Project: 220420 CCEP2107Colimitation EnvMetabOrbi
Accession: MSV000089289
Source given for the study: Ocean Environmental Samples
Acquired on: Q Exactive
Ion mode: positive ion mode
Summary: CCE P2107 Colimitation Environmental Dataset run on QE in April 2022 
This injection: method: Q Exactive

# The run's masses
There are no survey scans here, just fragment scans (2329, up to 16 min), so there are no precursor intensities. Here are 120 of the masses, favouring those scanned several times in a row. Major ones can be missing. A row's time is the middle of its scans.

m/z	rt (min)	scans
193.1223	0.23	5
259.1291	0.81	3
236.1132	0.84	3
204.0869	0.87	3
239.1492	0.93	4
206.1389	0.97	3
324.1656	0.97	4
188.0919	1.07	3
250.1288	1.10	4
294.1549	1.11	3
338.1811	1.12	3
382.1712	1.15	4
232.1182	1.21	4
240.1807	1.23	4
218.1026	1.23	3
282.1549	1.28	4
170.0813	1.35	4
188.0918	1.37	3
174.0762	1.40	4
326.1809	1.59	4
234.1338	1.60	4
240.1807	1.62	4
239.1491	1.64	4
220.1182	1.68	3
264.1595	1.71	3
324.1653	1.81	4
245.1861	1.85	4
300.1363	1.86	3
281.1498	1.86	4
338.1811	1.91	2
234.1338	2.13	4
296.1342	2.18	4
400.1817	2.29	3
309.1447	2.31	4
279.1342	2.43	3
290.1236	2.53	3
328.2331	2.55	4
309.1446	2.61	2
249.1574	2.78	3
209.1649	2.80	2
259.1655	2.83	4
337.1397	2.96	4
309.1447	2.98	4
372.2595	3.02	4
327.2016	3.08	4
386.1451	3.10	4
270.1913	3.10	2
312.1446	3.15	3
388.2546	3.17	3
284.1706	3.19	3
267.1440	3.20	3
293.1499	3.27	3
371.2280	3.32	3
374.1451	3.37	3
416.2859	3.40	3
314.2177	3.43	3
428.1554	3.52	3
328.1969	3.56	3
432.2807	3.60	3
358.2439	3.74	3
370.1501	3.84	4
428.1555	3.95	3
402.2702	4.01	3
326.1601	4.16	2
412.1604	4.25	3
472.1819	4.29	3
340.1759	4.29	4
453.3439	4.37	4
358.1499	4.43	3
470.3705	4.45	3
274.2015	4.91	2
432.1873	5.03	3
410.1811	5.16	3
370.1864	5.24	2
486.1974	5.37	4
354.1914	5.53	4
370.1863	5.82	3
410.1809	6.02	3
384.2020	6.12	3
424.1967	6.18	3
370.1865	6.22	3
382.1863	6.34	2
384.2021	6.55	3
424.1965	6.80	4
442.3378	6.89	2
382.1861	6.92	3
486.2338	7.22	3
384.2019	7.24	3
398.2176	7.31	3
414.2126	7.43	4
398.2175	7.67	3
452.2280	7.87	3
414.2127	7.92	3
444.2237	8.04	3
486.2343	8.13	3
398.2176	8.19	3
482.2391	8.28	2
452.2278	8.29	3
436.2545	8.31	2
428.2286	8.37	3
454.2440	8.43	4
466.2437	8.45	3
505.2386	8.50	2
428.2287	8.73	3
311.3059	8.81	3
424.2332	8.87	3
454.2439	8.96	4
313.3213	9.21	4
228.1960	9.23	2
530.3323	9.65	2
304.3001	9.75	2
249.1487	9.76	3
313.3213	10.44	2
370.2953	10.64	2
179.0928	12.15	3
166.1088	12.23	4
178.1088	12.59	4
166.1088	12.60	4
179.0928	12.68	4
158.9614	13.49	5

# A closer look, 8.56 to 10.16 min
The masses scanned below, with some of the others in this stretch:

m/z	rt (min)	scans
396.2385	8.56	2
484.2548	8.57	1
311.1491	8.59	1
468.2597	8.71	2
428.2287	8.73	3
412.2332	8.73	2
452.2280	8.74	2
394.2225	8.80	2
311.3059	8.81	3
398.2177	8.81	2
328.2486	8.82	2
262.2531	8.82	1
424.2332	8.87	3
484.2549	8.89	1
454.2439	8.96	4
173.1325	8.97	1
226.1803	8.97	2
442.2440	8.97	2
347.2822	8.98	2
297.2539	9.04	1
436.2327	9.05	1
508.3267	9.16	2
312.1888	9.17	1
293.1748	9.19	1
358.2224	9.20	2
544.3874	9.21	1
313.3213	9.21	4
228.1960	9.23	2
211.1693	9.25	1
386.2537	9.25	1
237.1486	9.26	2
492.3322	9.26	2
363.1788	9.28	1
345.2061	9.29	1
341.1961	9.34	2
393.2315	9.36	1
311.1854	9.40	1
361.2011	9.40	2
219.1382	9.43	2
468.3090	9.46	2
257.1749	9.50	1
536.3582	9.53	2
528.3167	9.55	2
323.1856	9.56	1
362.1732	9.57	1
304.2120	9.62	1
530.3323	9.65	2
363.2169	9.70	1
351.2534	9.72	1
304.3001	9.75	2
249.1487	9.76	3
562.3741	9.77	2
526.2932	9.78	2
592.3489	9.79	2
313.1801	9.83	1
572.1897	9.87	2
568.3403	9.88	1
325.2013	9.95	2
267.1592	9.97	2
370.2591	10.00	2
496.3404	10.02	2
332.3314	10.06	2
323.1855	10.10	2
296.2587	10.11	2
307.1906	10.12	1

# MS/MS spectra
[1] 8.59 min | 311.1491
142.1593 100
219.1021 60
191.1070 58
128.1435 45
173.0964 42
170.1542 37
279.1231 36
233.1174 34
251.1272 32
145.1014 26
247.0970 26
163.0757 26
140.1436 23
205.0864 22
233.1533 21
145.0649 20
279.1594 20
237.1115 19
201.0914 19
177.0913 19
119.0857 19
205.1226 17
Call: C16H23O6+; most likely C16H22O6 as [M+H]+. No structure assigned. Confidence 0.84.
Peak formulas, by exact mass:
- 119.0857: C9H11+
- 145.0649: C10H9O+
- 145.1014: C11H13+
- 163.0757: C10H11O2+
- 173.0964: C12H13O+
- 177.0913: C11H13O2+
- 191.1070: C12H15O2+
- 201.0914: C13H13O2+
- 205.0864: C12H13O3+
- 205.1226: C13H17O2+
- 219.1021: C13H15O3+ loss of C3H8O3
- 233.1174: C14H17O3+ loss of C2H6O3
- 233.1533: C15H21O2+ loss of CH2O4
- 237.1115: C13H17O4+ loss of C3H6O2
- 247.0970: C14H15O4+
- 251.1272: C14H19O4+ loss of C2H4O2
- 279.1231: C15H19O5+ loss of CH4O

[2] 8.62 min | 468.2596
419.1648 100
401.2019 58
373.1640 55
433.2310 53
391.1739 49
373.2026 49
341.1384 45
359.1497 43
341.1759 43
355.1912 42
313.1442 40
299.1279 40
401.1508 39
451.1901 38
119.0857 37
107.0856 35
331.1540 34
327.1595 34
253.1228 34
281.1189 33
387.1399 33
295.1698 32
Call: Best ion formula, uncertain: C24H38NO8+.

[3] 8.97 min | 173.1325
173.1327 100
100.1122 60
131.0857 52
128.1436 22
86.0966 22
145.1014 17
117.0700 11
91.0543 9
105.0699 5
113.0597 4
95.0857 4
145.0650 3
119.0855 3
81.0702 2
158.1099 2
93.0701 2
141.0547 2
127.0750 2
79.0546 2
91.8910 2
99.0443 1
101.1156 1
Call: Losses from the precursor: C2H4 to 145.1014, C3H6 to 131.0857, C4H8 to 117.0700. Low-mass fragments fit 145.1014 C11H13+, 131.0857 C10H11+, 117.0700 C9H9+, 105.0699 C8H9+, 95.0857 C7H11+, 91.0543 C7H7+.

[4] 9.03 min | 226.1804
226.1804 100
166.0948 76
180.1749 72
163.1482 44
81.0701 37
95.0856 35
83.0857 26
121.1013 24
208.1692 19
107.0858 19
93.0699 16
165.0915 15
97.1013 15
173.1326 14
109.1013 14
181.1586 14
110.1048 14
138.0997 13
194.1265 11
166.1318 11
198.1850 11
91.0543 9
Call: Ion formula C13H24NO2+; adduct and structure open. Confidence 0.99.
Peak formulas, by exact mass:
- 81.0701: C6H9+
- 83.0857: C6H11+
- 91.0543: C7H7+
- 93.0699: C7H9+
- 95.0856: C7H11+
- 97.1013: C7H13+
- 107.0858: C8H11+
- 109.1013: C8H13+
- 121.1013: C9H13+
- 163.1482: C12H19+ loss of CH5NO2
- 173.1326: C13H17+ loss of 2 H2O + NH3
- 180.1749: C12H22N+ loss of CH2O2
- 181.1586: C12H21O+ loss of CH3NO
- 198.1850: C12H24NO+ loss of CO
- 208.1692: C13H22NO+ loss of H2O
- 226.1804: precursor

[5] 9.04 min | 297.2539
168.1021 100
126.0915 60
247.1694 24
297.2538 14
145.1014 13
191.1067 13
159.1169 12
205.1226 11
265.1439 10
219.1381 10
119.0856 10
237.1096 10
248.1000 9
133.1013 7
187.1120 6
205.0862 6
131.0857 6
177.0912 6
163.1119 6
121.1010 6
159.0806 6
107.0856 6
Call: C17H33N2O2+; most likely C17H32N2O2 as [M+H]+. No structure assigned. A better scan would help confirm this. Confidence 0.86.
Peak formulas, by exact mass:
- 107.0856: C8H11+
- 119.0856: C9H11+
- 121.1010: C9H13+
- 126.0915: C7H12NO+
- 131.0857: C10H11+
- 133.1013: C10H13+
- 145.1014: C11H13+
- 159.0806: C11H11O+
- 159.1169: C12H15+
- 163.1119: C11H15O+
- 168.1021: C9H14NO2+
- 297.2538: precursor

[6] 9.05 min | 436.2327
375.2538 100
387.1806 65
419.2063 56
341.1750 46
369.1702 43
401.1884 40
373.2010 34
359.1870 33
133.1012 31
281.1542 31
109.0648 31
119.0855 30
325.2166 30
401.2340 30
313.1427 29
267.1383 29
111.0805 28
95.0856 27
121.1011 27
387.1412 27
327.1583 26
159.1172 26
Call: C23H34NO7+; most likely C23H30O7 as [M+NH4]+. No structure assigned. Confidence 0.96.
Peak formulas, by exact mass:
- 95.0856: C7H11+
- 109.0648: C7H9O+
- 111.0805: C7H11O+
- 119.0855: C9H11+
- 121.1011: C9H13+
- 133.1012: C10H13+
- 159.1172: C12H15+
- 325.2166: C22H29O2+
- 341.1750: C21H25O4+
- 369.1702: C22H25O5+
- 373.2010: C22H29O5+ loss of CH5NO2
- 387.1806: C22H27O6+
- 419.2063: C23H31O7+ loss of NH3

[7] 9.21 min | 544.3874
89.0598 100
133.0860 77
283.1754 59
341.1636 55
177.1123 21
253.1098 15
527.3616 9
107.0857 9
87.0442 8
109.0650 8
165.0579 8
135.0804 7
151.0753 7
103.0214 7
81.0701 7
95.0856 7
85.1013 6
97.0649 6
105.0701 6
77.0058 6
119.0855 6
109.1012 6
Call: Low-mass fragments fit 135.0804 C9H11O+, 133.0860 C6H13O3+, 119.0855 C9H11+, 109.1012 C8H13+, 109.0650 C7H9O+, 107.0857 C8H11+, 105.0701 C8H9+, 97.0649 C6H9O+, 95.0856 C7H11+, 89.0598 C4H9O2+, 87.0442 C4H7O2+, 85.1013 C6H13+, 81.0701 C6H9+. Possible markers: 133.0860 (polyethylene glycol unit), 89.0598 (polyethylene glycol unit).

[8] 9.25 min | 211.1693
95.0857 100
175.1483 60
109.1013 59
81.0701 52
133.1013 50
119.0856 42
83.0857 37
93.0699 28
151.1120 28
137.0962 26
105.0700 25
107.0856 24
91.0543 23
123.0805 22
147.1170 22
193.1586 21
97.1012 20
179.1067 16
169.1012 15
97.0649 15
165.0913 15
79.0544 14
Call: Likely the lipid FA 13:1;O (C13H24O3, [M+H-H2O]+). Confidence 0.71.
Peak formulas, by exact mass:
- 79.0544: C6H7+
- 81.0701: C6H9+
- 83.0857: C6H11+
- 91.0543: C7H7+
- 93.0699: C7H9+
- 95.0857: C7H11+
- 97.0649: C6H9O+
- 97.1012: C7H13+
- 105.0700: C8H9+
- 107.0856: C8H11+
- 109.1013: C8H13+
- 123.0805: C8H11O+ loss of C5H12O
- 133.1013: C10H13+
- 137.0962: C9H13O+ loss of C4H10O
- 147.1170: C11H15+
- 151.1120: C10H15O+ loss of C3H8O
- 175.1483: C13H19+ loss of 2 H2O
- 193.1586: C13H21O+ loss of H2O

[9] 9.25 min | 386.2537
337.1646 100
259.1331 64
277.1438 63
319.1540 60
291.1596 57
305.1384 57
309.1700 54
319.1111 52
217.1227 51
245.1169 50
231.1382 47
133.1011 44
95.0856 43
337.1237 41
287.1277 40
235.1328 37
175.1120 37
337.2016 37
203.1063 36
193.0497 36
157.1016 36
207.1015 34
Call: C20H36NO6+; most likely C20H32O6 as [M+NH4]+. No structure assigned. Confidence 0.89.
Peak formulas, by exact mass:
- 95.0856: C7H11+
- 133.1011: C10H13+
- 157.1016: C12H13+
- 175.1120: C12H15O+
- 193.0497: C10H9O4+
- 203.1063: C13H15O2+
- 207.1015: C12H15O3+
- 291.1596: C17H23O4+
- 309.1700: C17H25O5+
- 337.2016: C19H29O5+

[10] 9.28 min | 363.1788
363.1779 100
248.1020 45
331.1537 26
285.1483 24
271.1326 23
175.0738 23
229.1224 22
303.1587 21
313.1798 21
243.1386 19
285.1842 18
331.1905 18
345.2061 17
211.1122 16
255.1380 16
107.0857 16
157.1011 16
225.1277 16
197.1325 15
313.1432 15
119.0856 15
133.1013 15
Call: C18H28NaO6+; most likely C18H28O6 as [M+Na]+. No structure assigned. A better scan would help confirm this. Confidence 0.80.
Peak formulas, by exact mass:
- 107.0857: C8H11+
- 119.0856: C9H11+
- 133.1013: C10H13+
- 157.1011: C12H13+
- 175.0738: C9H12NaO2+
- 197.1325: C15H17+
- 211.1122: C15H15O+
- 225.1277: C16H17O+
- 229.1224: C15H17O2+
- 243.1386: C16H19O2+
- 248.1020: C12H17NaO4+•
- 255.1380: C17H19O2+
- 271.1326: C17H19O3+
- 285.1483: C18H21O3+
- 303.1587: C18H23O4+
- 363.1779: precursor

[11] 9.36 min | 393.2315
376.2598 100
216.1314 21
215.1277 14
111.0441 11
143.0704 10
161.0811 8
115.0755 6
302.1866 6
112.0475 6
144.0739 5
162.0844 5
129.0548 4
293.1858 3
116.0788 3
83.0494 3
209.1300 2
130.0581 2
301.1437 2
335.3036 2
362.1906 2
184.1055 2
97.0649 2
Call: Ion formula C18H34NO8+; adduct and structure open. The selected precursor is its M+1 isotope peak.

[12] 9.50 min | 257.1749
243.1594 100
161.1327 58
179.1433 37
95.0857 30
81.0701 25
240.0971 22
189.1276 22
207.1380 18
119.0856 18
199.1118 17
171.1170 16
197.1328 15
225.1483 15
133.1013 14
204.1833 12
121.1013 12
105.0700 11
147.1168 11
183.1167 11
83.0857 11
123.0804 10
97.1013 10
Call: A weak lead: FA 13:2;O2 methyl ester, C14H24O4, [M+H]+. Confidence 0.54.
Peak formulas, by exact mass:
- 81.0701: C6H9+
- 83.0857: C6H11+
- 95.0857: C7H11+
- 97.1013: C7H13+
- 105.0700: C8H9+
- 119.0856: C9H11+
- 121.1013: C9H13+
- 123.0804: C8H11O+
- 133.1013: C10H13+
- 147.1168: C11H15+
- 161.1327: C12H17+
- 171.1170: C13H15+
- 179.1433: C12H19O+ loss of C2H6O3
- 189.1276: C13H17O+
- 207.1380: C13H19O2+
- 225.1483: C13H21O3+ loss of CH4O
- 243.1594: C13H23O4+ loss of CH2

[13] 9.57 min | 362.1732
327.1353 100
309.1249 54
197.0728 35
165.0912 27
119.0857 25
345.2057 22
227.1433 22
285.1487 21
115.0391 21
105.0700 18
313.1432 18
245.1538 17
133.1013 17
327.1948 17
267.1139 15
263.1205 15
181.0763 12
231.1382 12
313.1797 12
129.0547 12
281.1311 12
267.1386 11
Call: Ranked ion formulas (unconfirmed): C16H29NO6P+, score 0.62. Under C16H29NO6P+: assigned product ions: 327.1353 C16H24O5P+, 309.1249 C16H22O4P+, 281.1311 C15H22O3P+, 267.1139 C14H20O3P+, 231.1382 C15H19O2+, 165.0912 C10H13O2+, 133.1013 C10H13+, 129.0547 C6H9O3+, 119.0857 C9H11+, 115.0391 C5H7O3+, 105.0700 C8H9+. Losses from the precursor: H2O + NH3 to 327.1353.

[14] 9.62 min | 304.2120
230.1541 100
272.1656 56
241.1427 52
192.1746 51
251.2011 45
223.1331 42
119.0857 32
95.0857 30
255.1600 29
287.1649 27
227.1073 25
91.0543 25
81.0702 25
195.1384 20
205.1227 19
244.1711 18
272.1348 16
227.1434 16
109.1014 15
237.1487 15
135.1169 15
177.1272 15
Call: Best ion formula, uncertain: C15H30NO5+. Confidence 0.84.
Peak formulas, by exact mass:
- 81.0702: C6H9+
- 91.0543: C7H7+
- 95.0857: C7H11+
- 109.1014: C8H13+
- 119.0857: C9H11+
- 135.1169: C10H15+
- 177.1272: C12H17O+
- 192.1746: C13H22N+
- 195.1384: C12H19O2+
- 205.1227: C13H17O2+
- 223.1331: C13H19O3+
- 237.1487: C14H21O3+
- 255.1600: C14H23O4+

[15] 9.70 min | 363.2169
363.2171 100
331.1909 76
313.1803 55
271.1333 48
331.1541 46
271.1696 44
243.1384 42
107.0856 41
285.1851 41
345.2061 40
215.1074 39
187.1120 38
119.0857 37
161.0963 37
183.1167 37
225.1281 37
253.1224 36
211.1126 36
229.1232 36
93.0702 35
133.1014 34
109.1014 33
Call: C21H31O5+; most likely C21H30O5 as [M+H]+. No structure assigned. Confidence 0.83.
Peak formulas, by exact mass:
- 93.0702: C7H9+
- 107.0856: C8H11+
- 109.1014: C8H13+
- 119.0857: C9H11+
- 133.1014: C10H13+
- 161.0963: C11H13O+
- 183.1167: C14H15+
- 187.1120: C13H15O+
- 215.1074: C14H15O2+
- 229.1232: C15H17O2+
- 243.1384: C16H19O2+
- 271.1696: C18H23O2+ loss of C3H8O3
- 285.1851: C19H25O2+ loss of C2H6O3
- 313.1803: C20H25O3+
- 331.1909: C20H27O4+ loss of CH4O
- 345.2061: C21H29O4+ loss of H2O
- 363.2171: precursor

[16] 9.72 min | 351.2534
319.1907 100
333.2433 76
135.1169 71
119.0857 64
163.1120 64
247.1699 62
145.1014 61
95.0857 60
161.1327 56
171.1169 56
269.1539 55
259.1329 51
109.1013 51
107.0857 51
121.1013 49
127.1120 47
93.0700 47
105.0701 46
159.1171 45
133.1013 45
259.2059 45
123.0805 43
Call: C21H35O4+; most likely C21H34O4 as [M+H]+. No structure assigned. Confidence 0.85.
Peak formulas, by exact mass:
- 93.0700: C7H9+
- 95.0857: C7H11+
- 105.0701: C8H9+
- 107.0857: C8H11+
- 109.1013: C8H13+
- 119.0857: C9H11+
- 121.1013: C9H13+
- 123.0805: C8H11O+
- 127.1120: C8H15O+
- 133.1013: C10H13+
- 135.1169: C10H15+
- 145.1014: C11H13+
- 159.1171: C12H15+
- 161.1327: C12H17+
- 163.1120: C11H15O+
- 171.1169: C13H15+
- 247.1699: C16H23O2+
- 259.2059: C18H27O+ loss of C3H8O3
- 333.2433: C21H33O3+ loss of H2O
Chance of each structure for C21H34O4 [M+H]+:
- Tetrahydrocorticosterone, CC12CC(O)C3C(CCC4CC(O)CCC43C)C1CCC2C(=O)CO (16%)
- Pregnanetriolone, CC(O)C1(O)CCC2C3CCC4CC(O)CCC4(C)C3C(=O)CC21C (4%)
- none of these (80%)

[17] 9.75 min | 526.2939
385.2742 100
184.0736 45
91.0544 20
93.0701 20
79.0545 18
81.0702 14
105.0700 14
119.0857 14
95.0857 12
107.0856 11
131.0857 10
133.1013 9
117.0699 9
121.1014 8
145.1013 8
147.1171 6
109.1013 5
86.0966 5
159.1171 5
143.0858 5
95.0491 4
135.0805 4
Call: Ion formula C27H45NO7P+; adduct and structure open. Confidence 0.99. Likely class: Glycerophospholipids.
Peak formulas, by exact mass:
- 79.0545: C6H7+
- 81.0702: C6H9+
- 86.0966: C5H12N+
- 91.0544: C7H7+
- 93.0701: C7H9+
- 95.0491: C6H7O+
- 95.0857: C7H11+
- 105.0700: C8H9+
- 107.0856: C8H11+
- 109.1013: C8H13+
- 117.0699: C9H9+
- 119.0857: C9H11+
- 121.1014: C9H13+
- 131.0857: C10H11+
- 133.1013: C10H13+
- 135.0805: C9H11O+
- 143.0858: C11H11+
- 145.1013: C11H13+
- 147.1171: C11H15+
- 159.1171: C12H15+
- 184.0736: C5H15NO4P+
- 385.2742: C25H37O3+

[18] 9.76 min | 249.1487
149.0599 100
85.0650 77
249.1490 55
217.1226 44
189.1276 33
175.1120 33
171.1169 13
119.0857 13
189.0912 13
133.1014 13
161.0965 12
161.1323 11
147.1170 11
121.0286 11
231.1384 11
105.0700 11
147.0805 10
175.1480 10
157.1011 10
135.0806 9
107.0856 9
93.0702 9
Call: Ion formula C15H21O3+; adduct and structure open. Confidence 1.00.
Peak formulas, by exact mass:
- 85.0650: C5H9O+
- 93.0702: C7H9+
- 105.0700: C8H9+
- 107.0856: C8H11+
- 119.0857: C9H11+
- 121.0286: C7H5O2+
- 133.1014: C10H13+
- 135.0806: C9H11O+
- 147.0805: C10H11O+
- 147.1170: C11H15+
- 149.0599: C9H9O2+
- 157.1011: C12H13+ loss of C3H8O3
- 161.0965: C11H13O+ loss of C4H8O2
- 161.1323: C12H17+ loss of C3H4O3
- 171.1169: C13H15+ loss of C2H6O3
- 175.1120: C12H15O+ loss of C3H6O2
- 175.1480: C13H19+ loss of C2H2O3
- 189.0912: C12H13O2+ loss of C3H8O
- 189.1276: C13H17O+ loss of C2H4O2
- 217.1226: C14H17O2+ loss of CH4O
- 231.1384: C15H19O2+ loss of H2O
- 249.1490: precursor

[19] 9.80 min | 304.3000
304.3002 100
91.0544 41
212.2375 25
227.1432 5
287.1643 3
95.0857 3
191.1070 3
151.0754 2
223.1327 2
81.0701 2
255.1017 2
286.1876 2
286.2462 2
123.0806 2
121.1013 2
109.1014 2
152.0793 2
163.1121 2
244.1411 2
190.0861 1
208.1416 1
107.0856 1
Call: Ion formula C21H38N+; adduct and structure open. Confidence 0.98. Likely class: Benzene and substituted derivatives. A better scan would help confirm this.
Peak formulas, by exact mass:
- 81.0701: C6H9+
- 91.0544: C7H7+
- 95.0857: C7H11+
- 212.2375: C14H30N+ loss of C7H8
- 304.3002: precursor

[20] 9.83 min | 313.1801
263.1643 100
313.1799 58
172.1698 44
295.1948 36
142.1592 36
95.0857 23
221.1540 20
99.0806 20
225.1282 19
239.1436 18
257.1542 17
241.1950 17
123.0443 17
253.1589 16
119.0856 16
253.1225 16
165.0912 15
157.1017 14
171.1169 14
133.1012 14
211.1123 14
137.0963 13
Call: Best ion formula, uncertain: C20H25O3+. Confidence 0.72.
Peak formulas, by exact mass:
- 95.0857: C7H11+
- 99.0806: C6H11O+
- 119.0856: C9H11+
- 123.0443: C7H7O2+
- 133.1012: C10H13+
- 137.0963: C9H13O+
- 157.1017: C12H13+
- 165.0912: C10H13O2+
- 171.1169: C13H15+
- 211.1123: C15H15O+
- 221.1540: C14H21O2+ loss of C6H4O
- 225.1282: C16H17O+ loss of C4H8O2
- 239.1436: C17H19O+ loss of C3H6O2
- 241.1950: C18H25+ loss of C2O3
- 253.1225: C17H17O2+ loss of C3H8O
- 253.1589: C18H21O+ loss of C2H4O2
- 257.1542: C17H21O2+ loss of C3H4O
- 263.1643: C16H23O3+ loss of C4H2
- 313.1799: precursor

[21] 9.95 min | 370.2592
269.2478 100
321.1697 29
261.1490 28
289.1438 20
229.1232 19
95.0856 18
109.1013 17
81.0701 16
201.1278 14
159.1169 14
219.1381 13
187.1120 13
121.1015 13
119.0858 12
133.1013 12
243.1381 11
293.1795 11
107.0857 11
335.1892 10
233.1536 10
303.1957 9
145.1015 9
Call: C20H36NO5+; most likely C20H32O5 as [M+NH4]+. No structure assigned. Confidence 0.94.
Peak formulas, by exact mass:
- 81.0701: C6H9+
- 95.0856: C7H11+
- 107.0857: C8H11+
- 109.1013: C8H13+
- 119.0858: C9H11+
- 121.1015: C9H13+
- 133.1013: C10H13+
- 145.1015: C11H13+
- 159.1169: C12H15+
- 187.1120: C13H15O+
- 201.1278: C14H17O+
- 269.2478: C17H33O2+
- 303.1957: C19H27O3+

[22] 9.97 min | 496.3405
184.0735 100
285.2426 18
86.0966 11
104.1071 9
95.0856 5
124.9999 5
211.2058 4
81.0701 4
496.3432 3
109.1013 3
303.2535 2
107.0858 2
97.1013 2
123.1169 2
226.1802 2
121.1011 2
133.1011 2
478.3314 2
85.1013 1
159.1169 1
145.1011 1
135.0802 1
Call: [M+H]+ of LPC 16:0, C24H50NO7P (rule-based lipid annotation). The spectrum gives chain length, not branching or attachment site.
Peak formulas, by exact mass:
- 86.0966: C5H12N+
- 95.0856: C7H11+
- 104.1071: C5H14NO+
- 124.9999: C2H6O4P+
- 184.0735: C5H15NO4P+
- 285.2426: C17H33O3+
- 496.3432: precursor

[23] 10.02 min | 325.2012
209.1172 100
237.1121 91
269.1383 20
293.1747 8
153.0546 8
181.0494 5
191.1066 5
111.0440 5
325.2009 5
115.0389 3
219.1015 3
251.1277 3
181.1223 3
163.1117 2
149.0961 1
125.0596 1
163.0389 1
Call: Best ion formula, uncertain: C18H29O5+. Confidence 0.84.
Peak formulas, by exact mass:
- 111.0440: C6H7O2+
- 153.0546: C8H9O3+
- 181.0494: C9H9O4+
- 191.1066: C12H15O2+
- 209.1172: C12H17O3+
- 237.1121: C13H17O4+ loss of C5H12O
- 269.1383: C14H21O5+ loss of C4H8
- 293.1747: C17H25O4+ loss of CH4O
- 325.2009: precursor

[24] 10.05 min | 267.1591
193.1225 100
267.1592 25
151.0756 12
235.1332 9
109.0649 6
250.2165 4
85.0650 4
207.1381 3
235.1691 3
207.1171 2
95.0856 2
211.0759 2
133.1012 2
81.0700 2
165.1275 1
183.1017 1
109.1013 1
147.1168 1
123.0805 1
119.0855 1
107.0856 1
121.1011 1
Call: C15H23O4+; most likely C15H22O4 as [M+H]+. No structure assigned. Confidence 0.96.
Peak formulas, by exact mass:
- 109.0649: C7H9O+
- 151.0756: C9H11O2+
- 193.1225: C12H17O2+ loss of C3H6O2
- 235.1332: C14H19O3+ loss of CH4O
- 267.1592: precursor

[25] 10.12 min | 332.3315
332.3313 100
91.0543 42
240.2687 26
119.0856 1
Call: Benzyl-dimethyl-tetradecylammonium, CCCCCCCCCCCCCC[N+](C)(C)Cc1ccccc1 or a close isomer (C23H42N, [M]+). Confidence 0.99. Likely class: Benzene and substituted derivatives.
Peak formulas, by exact mass:
- 91.0543: C7H7+
- 240.2687: C16H34N+ loss of C7H8
- 332.3313: precursor

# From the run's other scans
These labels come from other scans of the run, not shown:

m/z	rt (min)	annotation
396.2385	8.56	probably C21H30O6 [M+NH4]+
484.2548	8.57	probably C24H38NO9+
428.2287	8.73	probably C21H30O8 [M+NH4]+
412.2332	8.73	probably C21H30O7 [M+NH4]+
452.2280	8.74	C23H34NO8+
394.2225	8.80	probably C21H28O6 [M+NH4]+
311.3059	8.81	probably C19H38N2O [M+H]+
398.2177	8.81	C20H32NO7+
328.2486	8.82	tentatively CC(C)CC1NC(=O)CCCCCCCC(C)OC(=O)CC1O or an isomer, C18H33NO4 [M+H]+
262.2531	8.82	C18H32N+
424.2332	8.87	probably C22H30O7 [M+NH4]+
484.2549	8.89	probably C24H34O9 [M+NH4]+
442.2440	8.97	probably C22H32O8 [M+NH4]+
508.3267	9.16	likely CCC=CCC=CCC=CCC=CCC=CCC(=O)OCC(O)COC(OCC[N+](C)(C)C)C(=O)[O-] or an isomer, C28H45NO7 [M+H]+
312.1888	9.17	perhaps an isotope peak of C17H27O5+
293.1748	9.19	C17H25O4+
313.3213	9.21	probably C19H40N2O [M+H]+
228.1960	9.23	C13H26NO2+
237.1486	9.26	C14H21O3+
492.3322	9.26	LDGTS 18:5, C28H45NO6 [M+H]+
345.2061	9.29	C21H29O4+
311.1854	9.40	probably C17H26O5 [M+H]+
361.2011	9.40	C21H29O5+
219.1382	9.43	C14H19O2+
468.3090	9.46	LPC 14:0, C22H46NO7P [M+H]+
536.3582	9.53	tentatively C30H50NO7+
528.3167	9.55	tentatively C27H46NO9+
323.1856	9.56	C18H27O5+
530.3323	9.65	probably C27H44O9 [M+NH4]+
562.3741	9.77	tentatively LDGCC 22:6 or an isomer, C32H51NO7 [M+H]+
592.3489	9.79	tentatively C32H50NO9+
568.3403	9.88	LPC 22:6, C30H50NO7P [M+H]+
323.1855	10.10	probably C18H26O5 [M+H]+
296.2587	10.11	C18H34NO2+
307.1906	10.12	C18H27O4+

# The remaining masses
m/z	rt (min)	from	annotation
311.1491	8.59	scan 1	probably C16H22O6 [M+H]+
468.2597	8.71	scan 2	tentatively C24H38NO8+
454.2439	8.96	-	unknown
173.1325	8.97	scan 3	unknown
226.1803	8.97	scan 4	C13H24NO2+
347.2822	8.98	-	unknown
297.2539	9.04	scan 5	probably C17H32N2O2 [M+H]+
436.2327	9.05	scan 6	probably C23H30O7 [M+NH4]+
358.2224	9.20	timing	probably [M+NH4]+ of the molecule that gives 363.1788 (C18H28O6)
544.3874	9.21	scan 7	unknown
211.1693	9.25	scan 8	likely FA 13:1;O, C13H24O3 [M+H-H2O]+
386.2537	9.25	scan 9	probably C20H32O6 [M+NH4]+
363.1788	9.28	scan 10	probably C18H28O6 [M+Na]+
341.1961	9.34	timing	probably [M+H]+ of the molecule that gives 363.1788 (C18H28O6)
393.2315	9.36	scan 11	perhaps an isotope peak of C18H34NO8+
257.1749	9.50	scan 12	tentatively FA 13:2;O2 methyl ester, C14H24O4 [M+H]+
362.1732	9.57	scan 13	unknown
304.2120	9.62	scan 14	tentatively C15H30NO5+
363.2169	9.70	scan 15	probably C21H30O5 [M+H]+
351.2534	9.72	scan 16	probably C21H34O4 [M+H]+
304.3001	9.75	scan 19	probably C21H38N+
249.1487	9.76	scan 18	C15H21O3+
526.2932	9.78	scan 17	C27H45NO7P+
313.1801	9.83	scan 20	tentatively C20H25O3+
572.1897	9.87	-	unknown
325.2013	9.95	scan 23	tentatively C18H29O5+
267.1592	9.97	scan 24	probably C15H22O4 [M+H]+
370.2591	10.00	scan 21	probably C20H32O5 [M+NH4]+
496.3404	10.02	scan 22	LPC 16:0, C24H50NO7P [M+H]+
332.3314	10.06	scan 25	Benzyl-dimethyl-tetradecylammonium or an isomer, C23H42N [M]+, usually a lab contaminant

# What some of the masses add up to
- At 9.28 min, 3 masses probably come from one molecule, C18H28O6: 363.1788 [M+Na]+, 341.1961 [M+H]+ and 358.2224 [M+NH4]+.